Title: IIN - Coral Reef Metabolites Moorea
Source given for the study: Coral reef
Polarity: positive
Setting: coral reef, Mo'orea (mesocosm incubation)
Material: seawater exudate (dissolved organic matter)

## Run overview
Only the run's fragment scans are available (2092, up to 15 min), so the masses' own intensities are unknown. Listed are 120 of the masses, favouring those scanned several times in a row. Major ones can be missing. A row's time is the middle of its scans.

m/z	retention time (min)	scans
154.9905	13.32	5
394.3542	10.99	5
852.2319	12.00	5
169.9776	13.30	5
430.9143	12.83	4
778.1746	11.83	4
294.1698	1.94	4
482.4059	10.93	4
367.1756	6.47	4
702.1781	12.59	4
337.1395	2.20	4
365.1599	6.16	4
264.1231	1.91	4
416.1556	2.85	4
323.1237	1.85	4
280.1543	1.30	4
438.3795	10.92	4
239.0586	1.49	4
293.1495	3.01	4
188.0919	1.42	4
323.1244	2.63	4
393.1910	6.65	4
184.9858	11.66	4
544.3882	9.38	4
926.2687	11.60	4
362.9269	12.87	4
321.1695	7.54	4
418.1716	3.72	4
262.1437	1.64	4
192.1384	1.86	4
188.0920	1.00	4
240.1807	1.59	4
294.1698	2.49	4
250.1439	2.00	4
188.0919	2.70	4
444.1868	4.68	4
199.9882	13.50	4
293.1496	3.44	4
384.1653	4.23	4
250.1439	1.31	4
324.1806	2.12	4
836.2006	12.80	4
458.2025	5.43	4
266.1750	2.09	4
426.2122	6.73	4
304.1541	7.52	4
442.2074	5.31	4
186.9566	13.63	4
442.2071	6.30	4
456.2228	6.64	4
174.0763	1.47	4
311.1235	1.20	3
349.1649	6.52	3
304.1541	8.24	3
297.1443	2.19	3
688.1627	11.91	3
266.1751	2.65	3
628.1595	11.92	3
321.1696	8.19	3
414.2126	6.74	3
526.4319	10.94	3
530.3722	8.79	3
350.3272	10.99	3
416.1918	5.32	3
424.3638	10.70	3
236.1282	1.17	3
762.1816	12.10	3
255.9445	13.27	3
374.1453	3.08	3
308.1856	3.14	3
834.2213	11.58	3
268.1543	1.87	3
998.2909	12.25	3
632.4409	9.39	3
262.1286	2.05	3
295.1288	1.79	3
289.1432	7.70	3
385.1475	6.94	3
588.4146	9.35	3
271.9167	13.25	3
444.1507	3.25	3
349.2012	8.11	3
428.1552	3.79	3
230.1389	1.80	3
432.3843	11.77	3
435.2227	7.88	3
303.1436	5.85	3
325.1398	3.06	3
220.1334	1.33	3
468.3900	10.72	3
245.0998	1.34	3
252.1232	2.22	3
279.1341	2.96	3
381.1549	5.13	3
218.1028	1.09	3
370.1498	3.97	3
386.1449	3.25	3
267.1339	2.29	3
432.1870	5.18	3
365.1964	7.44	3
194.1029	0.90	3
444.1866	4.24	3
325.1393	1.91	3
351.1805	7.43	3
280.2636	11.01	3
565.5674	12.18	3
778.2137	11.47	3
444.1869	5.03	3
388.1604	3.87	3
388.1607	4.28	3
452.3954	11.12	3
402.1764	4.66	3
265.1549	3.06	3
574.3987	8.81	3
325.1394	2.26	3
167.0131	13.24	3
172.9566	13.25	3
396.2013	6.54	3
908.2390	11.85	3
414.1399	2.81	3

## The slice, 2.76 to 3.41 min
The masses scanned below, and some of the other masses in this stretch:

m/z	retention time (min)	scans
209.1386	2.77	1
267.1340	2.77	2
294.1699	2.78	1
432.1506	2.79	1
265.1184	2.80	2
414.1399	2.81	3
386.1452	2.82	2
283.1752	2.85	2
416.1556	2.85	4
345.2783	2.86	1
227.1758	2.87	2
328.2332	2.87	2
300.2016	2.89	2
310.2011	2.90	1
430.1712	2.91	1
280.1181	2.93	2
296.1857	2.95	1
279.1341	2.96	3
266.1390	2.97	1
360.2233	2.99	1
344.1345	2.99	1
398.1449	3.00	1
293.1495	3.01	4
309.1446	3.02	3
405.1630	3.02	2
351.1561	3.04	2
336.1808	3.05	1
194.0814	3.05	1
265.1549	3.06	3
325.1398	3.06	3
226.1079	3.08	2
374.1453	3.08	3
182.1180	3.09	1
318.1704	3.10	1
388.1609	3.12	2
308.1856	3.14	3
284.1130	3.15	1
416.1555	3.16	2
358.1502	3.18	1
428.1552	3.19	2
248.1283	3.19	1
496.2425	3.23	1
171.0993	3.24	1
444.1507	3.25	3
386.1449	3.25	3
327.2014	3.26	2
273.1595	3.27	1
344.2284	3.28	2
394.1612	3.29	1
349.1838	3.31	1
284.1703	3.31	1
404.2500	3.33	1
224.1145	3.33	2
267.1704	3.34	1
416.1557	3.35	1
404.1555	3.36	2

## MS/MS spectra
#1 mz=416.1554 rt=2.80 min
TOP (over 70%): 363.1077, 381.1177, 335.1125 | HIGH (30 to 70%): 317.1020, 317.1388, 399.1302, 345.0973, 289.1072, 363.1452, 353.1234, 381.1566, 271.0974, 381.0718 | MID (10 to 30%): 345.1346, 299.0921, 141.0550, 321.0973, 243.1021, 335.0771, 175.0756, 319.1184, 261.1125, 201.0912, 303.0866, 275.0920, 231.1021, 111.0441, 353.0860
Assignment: Ion C18H26NO10+, likely [M+NH4]+ of C18H22O10; structure open. Estimated probability 0.95.
Peak assignments: m/z 111.0441 C6H7O2+; m/z 141.0550 C7H9O3+; m/z 175.0756 C11H11O2+; m/z 201.0912 C13H13O2+; m/z 231.1021 C14H15O3+; m/z 243.1021 C15H15O3+; m/z 261.1125 C15H17O4+; m/z 271.0974 C16H15O4+; m/z 275.0920 C15H15O5+; m/z 289.1072 C16H17O5+; m/z 299.0921 C17H15O5+; m/z 303.0866 C16H15O6+; m/z 317.1020 C17H17O6+; m/z 319.1184 C17H19O6+; m/z 321.0973 C16H17O7+; m/z 335.0771 C16H15O8+; m/z 335.1125 C17H19O7+; m/z 345.0973 C18H17O7+; m/z 353.0860 C16H17O9+; m/z 353.1234 C17H21O8+ loss of CH5NO2; m/z 363.1077 C18H19O8+ loss of 2 H2O + NH3; m/z 381.1177 C18H21O9+ loss of H2O + NH3; m/z 399.1302 C18H23O10+ loss of NH3

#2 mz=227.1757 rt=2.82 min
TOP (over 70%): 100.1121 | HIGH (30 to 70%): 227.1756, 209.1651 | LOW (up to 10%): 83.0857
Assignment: Ion formula C12H23N2O2+; adduct and structure open. Estimated probability 1.00.
Peak assignments: m/z 83.0857 C6H11+; m/z 100.1121 C6H14N+; m/z 209.1651 C12H21N2O+ loss of H2O; m/z 227.1756 C12H23N2O2+ (precursor)

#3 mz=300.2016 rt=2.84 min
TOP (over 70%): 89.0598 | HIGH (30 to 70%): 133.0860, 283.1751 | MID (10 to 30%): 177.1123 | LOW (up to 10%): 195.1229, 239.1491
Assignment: C12H26O7, seen as [M+NH4]+; assigned to Hexaethylene glycol, OCCOCCOCCOCCOCCOCCO. Estimated probability 0.95.
Peak assignments: m/z 89.0598 C4H9O2+ (piece *CCOCCO); m/z 133.0860 C6H13O3+ (piece *CCOCCOCCO); m/z 283.1751 C12H27O7+ loss of NH3
Possible structures for C12H26O7 [M+NH4]+ (probability): 0.95 Hexaethylene glycol, OCCOCCOCCOCCOCCOCCO; 0.05 not listed

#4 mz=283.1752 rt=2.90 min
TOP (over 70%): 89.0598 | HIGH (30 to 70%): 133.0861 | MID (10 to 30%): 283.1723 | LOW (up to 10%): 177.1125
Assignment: Appears at about the same time as scan 3, and together they fit one molecule, C12H26O7, as [M+NH4]+ there and [M+H]+ here. C12H26O7, seen as [M+H]+. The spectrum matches Hexaethylene glycol, OCCOCCOCCOCCOCCOCCO (MSI level 2).
Peak assignments: m/z 89.0598 C4H9O2+ (piece *CCOCCO); m/z 133.0861 C6H13O3+ (piece *CCOCCOCCO); m/z 177.1125 C8H17O4+ (piece *CCOCCOCCOCCO); m/z 283.1723 C12H27O7+ (precursor)

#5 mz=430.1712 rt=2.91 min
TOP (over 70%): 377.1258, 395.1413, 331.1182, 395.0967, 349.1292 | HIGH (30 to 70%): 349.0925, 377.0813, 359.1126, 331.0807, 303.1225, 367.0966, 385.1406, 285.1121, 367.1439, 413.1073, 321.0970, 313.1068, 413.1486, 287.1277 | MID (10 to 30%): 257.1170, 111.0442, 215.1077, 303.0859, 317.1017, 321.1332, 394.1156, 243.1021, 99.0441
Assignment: Ion C19H28NO10+, likely [M+NH4]+ of C19H24O10; structure open. Estimated probability 0.95.
Peak assignments: m/z 99.0441 C5H7O2+; m/z 111.0442 C6H7O2+; m/z 215.1077 C14H15O2+; m/z 257.1170 C16H17O3+; m/z 285.1121 C17H17O4+; m/z 287.1277 C17H19O4+; m/z 303.0859 C16H15O6+; m/z 303.1225 C17H19O5+; m/z 313.1068 C18H17O5+; m/z 317.1017 C17H17O6+; m/z 321.0970 C16H17O7+; m/z 321.1332 C17H21O6+; m/z 331.0807 C17H15O7+; m/z 331.1182 C18H19O6+; m/z 349.0925 C17H17O8+; m/z 349.1292 C18H21O7+; m/z 359.1126 C19H19O7+

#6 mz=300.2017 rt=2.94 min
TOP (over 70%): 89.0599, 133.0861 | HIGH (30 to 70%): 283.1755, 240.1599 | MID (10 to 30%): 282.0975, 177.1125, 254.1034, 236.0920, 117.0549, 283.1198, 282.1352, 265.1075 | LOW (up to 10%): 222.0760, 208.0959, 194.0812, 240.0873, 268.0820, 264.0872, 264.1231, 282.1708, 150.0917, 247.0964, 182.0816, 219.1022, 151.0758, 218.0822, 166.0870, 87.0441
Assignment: Tentative composition C12H30NO7+. This ion alone may not settle the call. Estimated probability 0.86.
Peak assignments: m/z 87.0441 C4H7O2+; m/z 89.0599 C4H9O2+; m/z 117.0549 C5H9O3+; m/z 133.0861 C6H13O3+; m/z 150.0917 C9H12NO+; m/z 151.0758 C9H11O2+; m/z 283.1755 C12H27O7+ loss of NH3

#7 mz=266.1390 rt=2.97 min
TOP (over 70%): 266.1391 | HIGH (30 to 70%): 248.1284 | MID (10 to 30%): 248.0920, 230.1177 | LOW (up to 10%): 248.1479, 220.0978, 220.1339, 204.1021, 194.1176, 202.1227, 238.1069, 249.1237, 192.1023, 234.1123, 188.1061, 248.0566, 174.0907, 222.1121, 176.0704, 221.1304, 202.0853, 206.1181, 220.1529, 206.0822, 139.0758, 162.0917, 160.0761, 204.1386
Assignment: Likely calcium adduct ion: CaC11H25NO2Na+. Estimated probability 0.53.

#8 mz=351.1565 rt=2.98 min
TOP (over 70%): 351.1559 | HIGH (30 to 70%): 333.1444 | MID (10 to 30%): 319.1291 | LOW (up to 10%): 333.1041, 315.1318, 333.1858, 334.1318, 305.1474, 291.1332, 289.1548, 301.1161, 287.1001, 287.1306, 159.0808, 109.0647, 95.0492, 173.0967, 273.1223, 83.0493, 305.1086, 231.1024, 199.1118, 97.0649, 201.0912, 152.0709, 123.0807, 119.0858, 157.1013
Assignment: Tentative composition C17H23N2O6+. Estimated probability 0.85.
Peak assignments: m/z 83.0493 C5H7O+; m/z 95.0492 C6H7O+; m/z 97.0649 C6H9O+; m/z 109.0647 C7H9O+; m/z 119.0858 C9H11+; m/z 123.0807 C8H11O+; m/z 152.0709 C8H10NO2+; m/z 157.1013 C12H13+; m/z 159.0808 C11H11O+; m/z 173.0967 C12H13O+; m/z 199.1118 C14H15O+; m/z 201.0912 C13H13O2+; m/z 231.1024 C14H15O3+; m/z 289.1548 C16H21N2O3+ loss of CH2O3; m/z 291.1332 C15H19N2O4+ loss of C2H4O2; m/z 319.1291 C16H19N2O5+ loss of CH4O; m/z 333.1444 C17H21N2O5+ loss of H2O; m/z 351.1559 C17H23N2O6+ (precursor)

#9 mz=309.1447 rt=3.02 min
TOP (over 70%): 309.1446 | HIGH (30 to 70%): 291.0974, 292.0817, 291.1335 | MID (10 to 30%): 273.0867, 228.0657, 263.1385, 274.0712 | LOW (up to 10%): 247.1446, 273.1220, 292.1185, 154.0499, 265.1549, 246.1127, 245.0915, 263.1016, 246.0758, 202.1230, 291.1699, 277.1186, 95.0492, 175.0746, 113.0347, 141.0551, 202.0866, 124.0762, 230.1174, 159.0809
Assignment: Ion formula C15H21N2O5+; adduct and structure open. This scan alone may not settle the call.

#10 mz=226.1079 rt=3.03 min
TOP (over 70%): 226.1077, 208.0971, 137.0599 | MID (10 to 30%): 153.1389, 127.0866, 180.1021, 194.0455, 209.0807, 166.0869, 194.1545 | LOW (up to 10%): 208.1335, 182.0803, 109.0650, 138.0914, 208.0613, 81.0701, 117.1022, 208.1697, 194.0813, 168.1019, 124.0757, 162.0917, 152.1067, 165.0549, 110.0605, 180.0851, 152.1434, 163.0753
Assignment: Ion C11H16NO4+, likely [M+H]+ of C11H15NO4; structure open. Estimated probability 0.87.
Peak assignments: m/z 81.0701 C6H9+; m/z 109.0650 C7H9O+; m/z 110.0605 C6H8NO+; m/z 124.0757 C7H10NO+; m/z 137.0599 C8H9O2+ loss of C3H7NO2; m/z 138.0914 C8H12NO+ loss of C3H4O3; m/z 152.1067 C9H14NO+ loss of C2H2O3; m/z 162.0917 C10H12NO+ loss of CH2O2 + H2O; m/z 165.0549 C9H9O3+ loss of C2H7NO; m/z 166.0869 C9H12NO2+ loss of C2H4O2; m/z 168.1019 C9H14NO2+ loss of C2H2O2; m/z 180.1021 C10H14NO2+ loss of CH2O2; m/z 194.0813 C10H12NO3+ loss of CH4O; m/z 208.0971 C11H14NO3+ loss of H2O; m/z 209.0807 C11H13O4+ loss of NH3; m/z 226.1077 C11H16NO4+ (precursor)

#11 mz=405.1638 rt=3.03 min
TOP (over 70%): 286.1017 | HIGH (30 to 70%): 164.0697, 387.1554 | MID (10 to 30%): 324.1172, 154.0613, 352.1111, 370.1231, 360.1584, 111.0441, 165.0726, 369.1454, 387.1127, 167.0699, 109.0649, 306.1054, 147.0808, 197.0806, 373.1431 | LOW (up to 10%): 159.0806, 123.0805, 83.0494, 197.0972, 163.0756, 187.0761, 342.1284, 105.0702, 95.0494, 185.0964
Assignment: Fragments with one fitting formula: 154.0613 C6H8N3O2+, 123.0805 C8H11O+, 111.0441 C6H7O2+, 109.0649 C7H9O+, 105.0702 C8H9+, 95.0494 C6H7O+, 83.0494 C5H7O+.

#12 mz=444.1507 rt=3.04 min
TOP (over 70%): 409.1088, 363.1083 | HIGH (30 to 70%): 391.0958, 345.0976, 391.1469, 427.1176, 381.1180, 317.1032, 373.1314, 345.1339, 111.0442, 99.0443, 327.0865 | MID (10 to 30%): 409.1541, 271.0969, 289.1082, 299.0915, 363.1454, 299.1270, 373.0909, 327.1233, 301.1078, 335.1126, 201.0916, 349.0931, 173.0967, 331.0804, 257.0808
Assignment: Ion formula C19H26NO11+; adduct and structure open. Estimated probability 1.00.
Peak assignments: m/z 99.0443 C5H7O2+; m/z 111.0442 C6H7O2+; m/z 173.0967 C12H13O+; m/z 201.0916 C13H13O2+; m/z 271.0969 C16H15O4+; m/z 289.1082 C16H17O5+; m/z 299.0915 C17H15O5+; m/z 299.1270 C18H19O4+; m/z 301.1078 C17H17O5+; m/z 317.1032 C17H17O6+; m/z 327.0865 C18H15O6+; m/z 331.0804 C17H15O7+; m/z 335.1126 C17H19O7+; m/z 345.0976 C18H17O7+; m/z 349.0931 C17H17O8+; m/z 363.1083 C18H19O8+; m/z 373.0909 C19H17O8+; m/z 381.1180 C18H21O9+ loss of CH5NO2; m/z 391.1469 C16H25NO10+•

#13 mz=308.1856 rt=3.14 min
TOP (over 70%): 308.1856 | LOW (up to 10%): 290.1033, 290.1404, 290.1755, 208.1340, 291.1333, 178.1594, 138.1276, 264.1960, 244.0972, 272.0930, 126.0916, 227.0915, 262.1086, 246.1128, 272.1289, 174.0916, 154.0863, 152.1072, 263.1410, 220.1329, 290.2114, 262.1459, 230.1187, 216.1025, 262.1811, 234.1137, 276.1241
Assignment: Tentative composition C17H26NO4+. Estimated probability 0.59.
Peak assignments: m/z 126.0916 C7H12NO+; m/z 138.1276 C9H16N+; m/z 152.1072 C9H14NO+; m/z 154.0863 C8H12NO2+; m/z 174.0916 C11H12NO+; m/z 178.1594 C12H20N+; m/z 208.1340 C12H18NO2+; m/z 220.1329 C13H18NO2+ loss of C4H8O2; m/z 230.1187 C14H16NO2+; m/z 234.1137 C13H16NO3+ loss of C4H10O; m/z 246.1128 C14H16NO3+; m/z 262.1811 C16H24NO2+ loss of CH2O2; m/z 264.1960 C16H26NO2+ loss of CO2; m/z 290.1755 C17H24NO3+ loss of H2O; m/z 308.1856 C17H26NO4+ (precursor)

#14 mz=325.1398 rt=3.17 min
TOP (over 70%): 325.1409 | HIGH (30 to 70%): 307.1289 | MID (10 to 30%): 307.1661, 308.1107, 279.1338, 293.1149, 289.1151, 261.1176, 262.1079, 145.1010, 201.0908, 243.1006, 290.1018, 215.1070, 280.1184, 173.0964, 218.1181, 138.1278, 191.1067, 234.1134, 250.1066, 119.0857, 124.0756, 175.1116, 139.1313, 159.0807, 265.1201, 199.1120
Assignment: Tentative composition C15H21N2O6+. This scan alone may not settle the call. Estimated probability 0.89.
Peak assignments: m/z 119.0857 C9H11+; m/z 124.0756 C7H10NO+; m/z 138.1278 C9H16N+; m/z 145.1010 C11H13+; m/z 159.0807 C11H11O+; m/z 173.0964 C12H13O+; m/z 175.1116 C12H15O+; m/z 191.1067 C12H15O2+; m/z 199.1120 C14H15O+; m/z 201.0908 C13H13O2+; m/z 215.1070 C14H15O2+; m/z 218.1181 C13H16NO2+; m/z 234.1134 C13H16NO3+ loss of C2H5NO3; m/z 250.1066 C13H16NO4+ loss of C2H5NO2; m/z 262.1079 C14H16NO4+ loss of CH5NO2; m/z 279.1338 C14H19N2O4+ loss of CH2O2; m/z 280.1184 C14H18NO5+ loss of CH3NO; m/z 290.1018 C15H16NO5+ loss of H2O + NH3; m/z 307.1289 C15H19N2O5+ loss of H2O; m/z 325.1409 C15H21N2O6+ (precursor)

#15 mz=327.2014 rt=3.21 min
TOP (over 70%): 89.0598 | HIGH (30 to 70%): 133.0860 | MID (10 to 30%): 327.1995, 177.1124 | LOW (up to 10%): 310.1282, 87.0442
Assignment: [M+H]+ of C14H30O8; a weak lead is heptaethylene glycol, OCCOCCOCCOCCOCCOCCOCCO or something close to it. Estimated probability 0.70.
Peak assignments: m/z 89.0598 C4H9O2+; m/z 133.0860 C6H13O3+; m/z 177.1124 C8H17O4+; m/z 327.1995 C14H31O8+ (precursor)
Possible structures for C14H30O8 [M+H]+ (probability): 0.14 heptaethylene glycol, OCCOCCOCCOCCOCCOCCOCCO; 0.86 not listed

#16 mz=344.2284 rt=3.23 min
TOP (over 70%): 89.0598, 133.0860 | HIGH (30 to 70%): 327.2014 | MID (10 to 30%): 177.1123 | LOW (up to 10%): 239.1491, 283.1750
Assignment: Appears at about the same time as scan 15, and the two masses fit one molecule, C14H30O8, as [M+H]+ there and [M+NH4]+ here. C14H30O8, seen as [M+NH4]+; assigned to heptaethylene glycol, OCCOCCOCCOCCOCCOCCOCCO. Estimated probability 0.96.
Peak assignments: m/z 89.0598 C4H9O2+ (piece *CCOCCO); m/z 133.0860 C6H13O3+ (piece *CCOCCOCCO); m/z 177.1123 C8H17O4+ (piece *CCOCCOCCOCCO); m/z 327.2014 C14H31O8+ loss of NH3
Possible structures for C14H30O8 [M+NH4]+ (probability): 0.96 heptaethylene glycol, OCCOCCOCCOCCOCCOCCOCCO; 0.04 not listed

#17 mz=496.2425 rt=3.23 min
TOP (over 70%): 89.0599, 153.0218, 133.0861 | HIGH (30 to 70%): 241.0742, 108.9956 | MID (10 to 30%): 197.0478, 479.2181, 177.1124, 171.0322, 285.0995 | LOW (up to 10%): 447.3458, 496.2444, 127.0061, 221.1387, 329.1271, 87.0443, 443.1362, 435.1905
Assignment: Fragments with one fitting formula: 133.0861 C6H13O3+, 89.0599 C4H9O2+.

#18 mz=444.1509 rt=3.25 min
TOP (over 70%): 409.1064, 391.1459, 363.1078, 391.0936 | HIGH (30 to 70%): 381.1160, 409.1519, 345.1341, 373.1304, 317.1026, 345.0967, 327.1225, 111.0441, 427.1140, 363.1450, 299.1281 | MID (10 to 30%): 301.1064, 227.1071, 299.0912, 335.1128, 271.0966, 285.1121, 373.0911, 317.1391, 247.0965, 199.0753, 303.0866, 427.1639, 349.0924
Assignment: Ion C19H26NO11+, likely [M+NH4]+ of C19H22O11; structure open. Estimated probability 0.96.
Peak assignments: m/z 111.0441 C6H7O2+; m/z 199.0753 C13H11O2+; m/z 227.1071 C15H15O2+; m/z 247.0965 C14H15O4+; m/z 271.0966 C16H15O4+; m/z 285.1121 C17H17O4+; m/z 299.0912 C17H15O5+; m/z 299.1281 C18H19O4+; m/z 301.1064 C17H17O5+; m/z 303.0866 C16H15O6+; m/z 317.1026 C17H17O6+; m/z 317.1391 C18H21O5+; m/z 335.1128 C17H19O7+; m/z 345.0967 C18H17O7+; m/z 349.0924 C17H17O8+; m/z 363.1078 C18H19O8+; m/z 373.0911 C19H17O8+

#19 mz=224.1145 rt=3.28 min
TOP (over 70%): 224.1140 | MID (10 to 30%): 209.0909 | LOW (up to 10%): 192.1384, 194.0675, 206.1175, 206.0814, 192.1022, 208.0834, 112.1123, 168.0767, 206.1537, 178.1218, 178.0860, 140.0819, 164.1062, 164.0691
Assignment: Ion C9H14N5O2+, likely [M+H]+ of C9H13N5O2; structure open. Estimated probability 0.74.
Peak assignments: m/z 112.1123 C7H14N+; m/z 168.0767 C7H10N3O2+ loss of C2H4N2; m/z 194.0675 C7H8N5O2+ loss of C2H6; m/z 208.0834 C8H10N5O2+ loss of CH4; m/z 209.0909 C8H11N5O2+•; m/z 224.1140 C9H14N5O2+ (precursor)

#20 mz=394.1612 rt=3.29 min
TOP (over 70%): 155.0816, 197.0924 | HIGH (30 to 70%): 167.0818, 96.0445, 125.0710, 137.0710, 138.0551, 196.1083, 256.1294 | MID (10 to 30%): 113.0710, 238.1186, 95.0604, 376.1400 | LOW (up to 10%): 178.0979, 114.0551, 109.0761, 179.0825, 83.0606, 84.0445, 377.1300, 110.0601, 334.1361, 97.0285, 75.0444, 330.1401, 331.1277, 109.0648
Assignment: Tentative composition C18H24N3O7+. Estimated probability 0.60.
Peak assignments: m/z 83.0606 C4H7N2+; m/z 84.0445 C4H6NO+; m/z 95.0604 C5H7N2+; m/z 96.0445 C5H6NO+; m/z 109.0761 C6H9N2+; m/z 110.0601 C6H8NO+; m/z 113.0710 C5H9N2O+; m/z 114.0551 C5H8NO2+; m/z 125.0710 C6H9N2O+; m/z 137.0710 C7H9N2O+; m/z 138.0551 C7H8NO2+; m/z 155.0816 C7H11N2O2+; m/z 167.0818 C8H11N2O2+; m/z 178.0979 C9H12N3O+; m/z 179.0825 C9H11N2O2+; m/z 196.1083 C9H14N3O2+; m/z 197.0924 C9H13N2O3+; m/z 238.1186 C11H16N3O3+; m/z 256.1294 C11H18N3O4+

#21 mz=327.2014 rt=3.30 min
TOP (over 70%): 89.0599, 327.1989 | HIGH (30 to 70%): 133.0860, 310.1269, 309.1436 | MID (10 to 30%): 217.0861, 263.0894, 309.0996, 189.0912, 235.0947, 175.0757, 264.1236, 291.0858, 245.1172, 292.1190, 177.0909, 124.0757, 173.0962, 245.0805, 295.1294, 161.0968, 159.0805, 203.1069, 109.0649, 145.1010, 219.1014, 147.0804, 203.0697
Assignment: Comes out with scan 16, and together they fit one molecule, C14H30O8, as [M+NH4]+ there and [M+H]+ here. From this scan alone: Fragments with one fitting formula: 133.0860 C6H13O3+, 124.0757 C7H10NO+, 109.0649 C7H9O+, 89.0599 C4H9O2+.

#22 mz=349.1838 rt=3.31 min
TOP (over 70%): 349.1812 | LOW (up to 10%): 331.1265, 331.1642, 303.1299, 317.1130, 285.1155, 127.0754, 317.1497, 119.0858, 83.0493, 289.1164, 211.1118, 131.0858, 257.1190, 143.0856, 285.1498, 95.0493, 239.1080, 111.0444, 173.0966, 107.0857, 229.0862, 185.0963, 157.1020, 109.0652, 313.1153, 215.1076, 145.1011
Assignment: Elutes with scan 16, and together they fit one molecule, C14H30O8, as [M+NH4]+ there and [M+Na]+ here. Without that clue: Fragments with one fitting formula: 157.1020 C12H13+, 145.1011 C11H13+, 143.0856 C11H11+, 131.0858 C10H11+, 127.0754 C7H11O2+, 119.0858 C9H11+, 111.0444 C6H7O2+, 109.0652 C7H9O+, 107.0857 C8H11+, 95.0493 C6H7O+, 83.0493 C5H7O+.

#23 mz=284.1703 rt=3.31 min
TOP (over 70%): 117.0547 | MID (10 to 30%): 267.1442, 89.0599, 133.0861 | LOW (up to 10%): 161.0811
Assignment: Tentatively COC(=O)COCCOCCOCCOCCO (C11H22O7, [M+NH4]+). Estimated probability 0.69. Likely class: Carboxylic acids and derivatives.
Peak assignments: m/z 89.0599 C4H9O2+; m/z 117.0547 C5H9O3+; m/z 133.0861 C6H13O3+; m/z 267.1442 C11H23O7+ loss of NH3
Possible structures for C11H22O7 [M+NH4]+ (probability): 0.69 COC(=O)COCCOCCOCCOCCO; 0.31 not listed

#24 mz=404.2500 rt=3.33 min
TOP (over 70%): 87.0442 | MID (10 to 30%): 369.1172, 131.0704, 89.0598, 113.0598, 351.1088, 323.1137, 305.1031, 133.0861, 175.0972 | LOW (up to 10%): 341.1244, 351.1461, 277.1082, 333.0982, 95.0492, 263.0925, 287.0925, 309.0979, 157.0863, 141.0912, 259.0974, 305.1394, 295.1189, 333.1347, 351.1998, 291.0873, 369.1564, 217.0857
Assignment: Fragments with one fitting formula: 133.0861 C6H13O3+, 131.0704 C6H11O3+, 113.0598 C6H9O2+, 95.0492 C6H7O+, 89.0598 C4H9O2+, 87.0442 C4H7O2+.

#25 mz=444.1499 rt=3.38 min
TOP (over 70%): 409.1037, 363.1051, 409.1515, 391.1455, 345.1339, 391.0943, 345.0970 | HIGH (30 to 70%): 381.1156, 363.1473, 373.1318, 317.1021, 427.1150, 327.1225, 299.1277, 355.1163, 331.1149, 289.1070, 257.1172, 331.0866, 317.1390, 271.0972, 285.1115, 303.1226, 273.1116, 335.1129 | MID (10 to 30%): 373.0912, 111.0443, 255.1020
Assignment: Ion formula C19H26NO11+; adduct and structure open. This scan alone may not settle the call.

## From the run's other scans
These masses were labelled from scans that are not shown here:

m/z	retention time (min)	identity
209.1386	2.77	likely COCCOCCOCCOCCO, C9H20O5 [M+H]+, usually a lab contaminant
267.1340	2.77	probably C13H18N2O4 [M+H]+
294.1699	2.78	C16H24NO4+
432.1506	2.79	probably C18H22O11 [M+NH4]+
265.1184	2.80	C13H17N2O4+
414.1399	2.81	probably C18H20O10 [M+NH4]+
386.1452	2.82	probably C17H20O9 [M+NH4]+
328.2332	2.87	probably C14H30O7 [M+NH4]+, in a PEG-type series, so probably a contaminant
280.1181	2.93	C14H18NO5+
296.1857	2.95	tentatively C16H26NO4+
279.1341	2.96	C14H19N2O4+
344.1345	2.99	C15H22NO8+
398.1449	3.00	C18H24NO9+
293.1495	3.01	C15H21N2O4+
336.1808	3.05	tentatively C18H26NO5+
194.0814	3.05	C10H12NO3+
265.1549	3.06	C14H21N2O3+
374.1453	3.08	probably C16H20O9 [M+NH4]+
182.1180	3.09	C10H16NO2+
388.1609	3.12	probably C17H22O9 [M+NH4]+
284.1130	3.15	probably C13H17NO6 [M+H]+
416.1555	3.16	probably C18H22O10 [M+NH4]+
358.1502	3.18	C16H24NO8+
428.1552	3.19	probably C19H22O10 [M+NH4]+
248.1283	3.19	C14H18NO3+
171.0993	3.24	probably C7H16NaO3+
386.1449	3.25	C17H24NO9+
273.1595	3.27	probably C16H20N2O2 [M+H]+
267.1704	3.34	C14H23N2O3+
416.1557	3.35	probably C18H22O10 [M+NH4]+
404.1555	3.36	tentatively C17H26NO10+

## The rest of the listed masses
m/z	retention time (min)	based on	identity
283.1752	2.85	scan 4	putatively Hexaethylene glycol, C12H26O7 [M+H]+, usually a lab contaminant
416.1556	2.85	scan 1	probably C18H22O10 [M+NH4]+
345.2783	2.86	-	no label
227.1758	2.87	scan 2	C12H23N2O2+
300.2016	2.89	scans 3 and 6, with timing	probably [M+NH4]+ of the molecule that gives 283.1752 (putatively Hexaethylene glycol), usually a lab contaminant
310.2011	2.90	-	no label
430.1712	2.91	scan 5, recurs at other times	probably C19H24O10 [M+NH4]+ (perhaps background, or a peak's tail)
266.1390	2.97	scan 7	probably a calcium adduct ion
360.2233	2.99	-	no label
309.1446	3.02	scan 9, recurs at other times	probably C15H21N2O5+ (perhaps background, or a peak's tail)
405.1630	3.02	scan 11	no label
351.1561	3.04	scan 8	tentatively C17H23N2O6+
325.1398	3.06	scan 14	tentatively C15H21N2O6+
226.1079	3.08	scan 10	probably C11H15NO4 [M+H]+
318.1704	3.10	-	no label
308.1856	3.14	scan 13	tentatively C17H26NO4+
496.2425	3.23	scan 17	no label
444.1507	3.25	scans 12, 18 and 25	probably C19H22O11 [M+NH4]+
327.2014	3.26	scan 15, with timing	probably [M+H]+ of the molecule that gives 344.2284 (heptaethylene glycol), usually a lab contaminant
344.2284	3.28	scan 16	heptaethylene glycol, C14H30O8 [M+NH4]+, usually a lab contaminant
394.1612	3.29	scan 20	tentatively C18H24N3O7+
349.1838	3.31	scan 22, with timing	probably [M+Na]+ of the molecule that gives 344.2284 (heptaethylene glycol), usually a lab contaminant
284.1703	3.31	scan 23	tentatively COC(=O)COCCOCCOCCOCCO, C11H22O7 [M+NH4]+, usually a lab contaminant
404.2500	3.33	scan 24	no label
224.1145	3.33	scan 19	probably C9H13N5O2 [M+H]+

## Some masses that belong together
- At 2.85 min, 2 masses probably come from one molecule, putatively Hexaethylene glycol (C12H26O7), usually a lab contaminant: 283.1752 [M+H]+ and 300.2016 [M+NH4]+.
- At 3.28 min, 3 masses probably come from one molecule, heptaethylene glycol (C14H30O8), usually a lab contaminant: 344.2284 [M+NH4]+, 327.2014 [M+H]+ and 349.1838 [M+Na]+.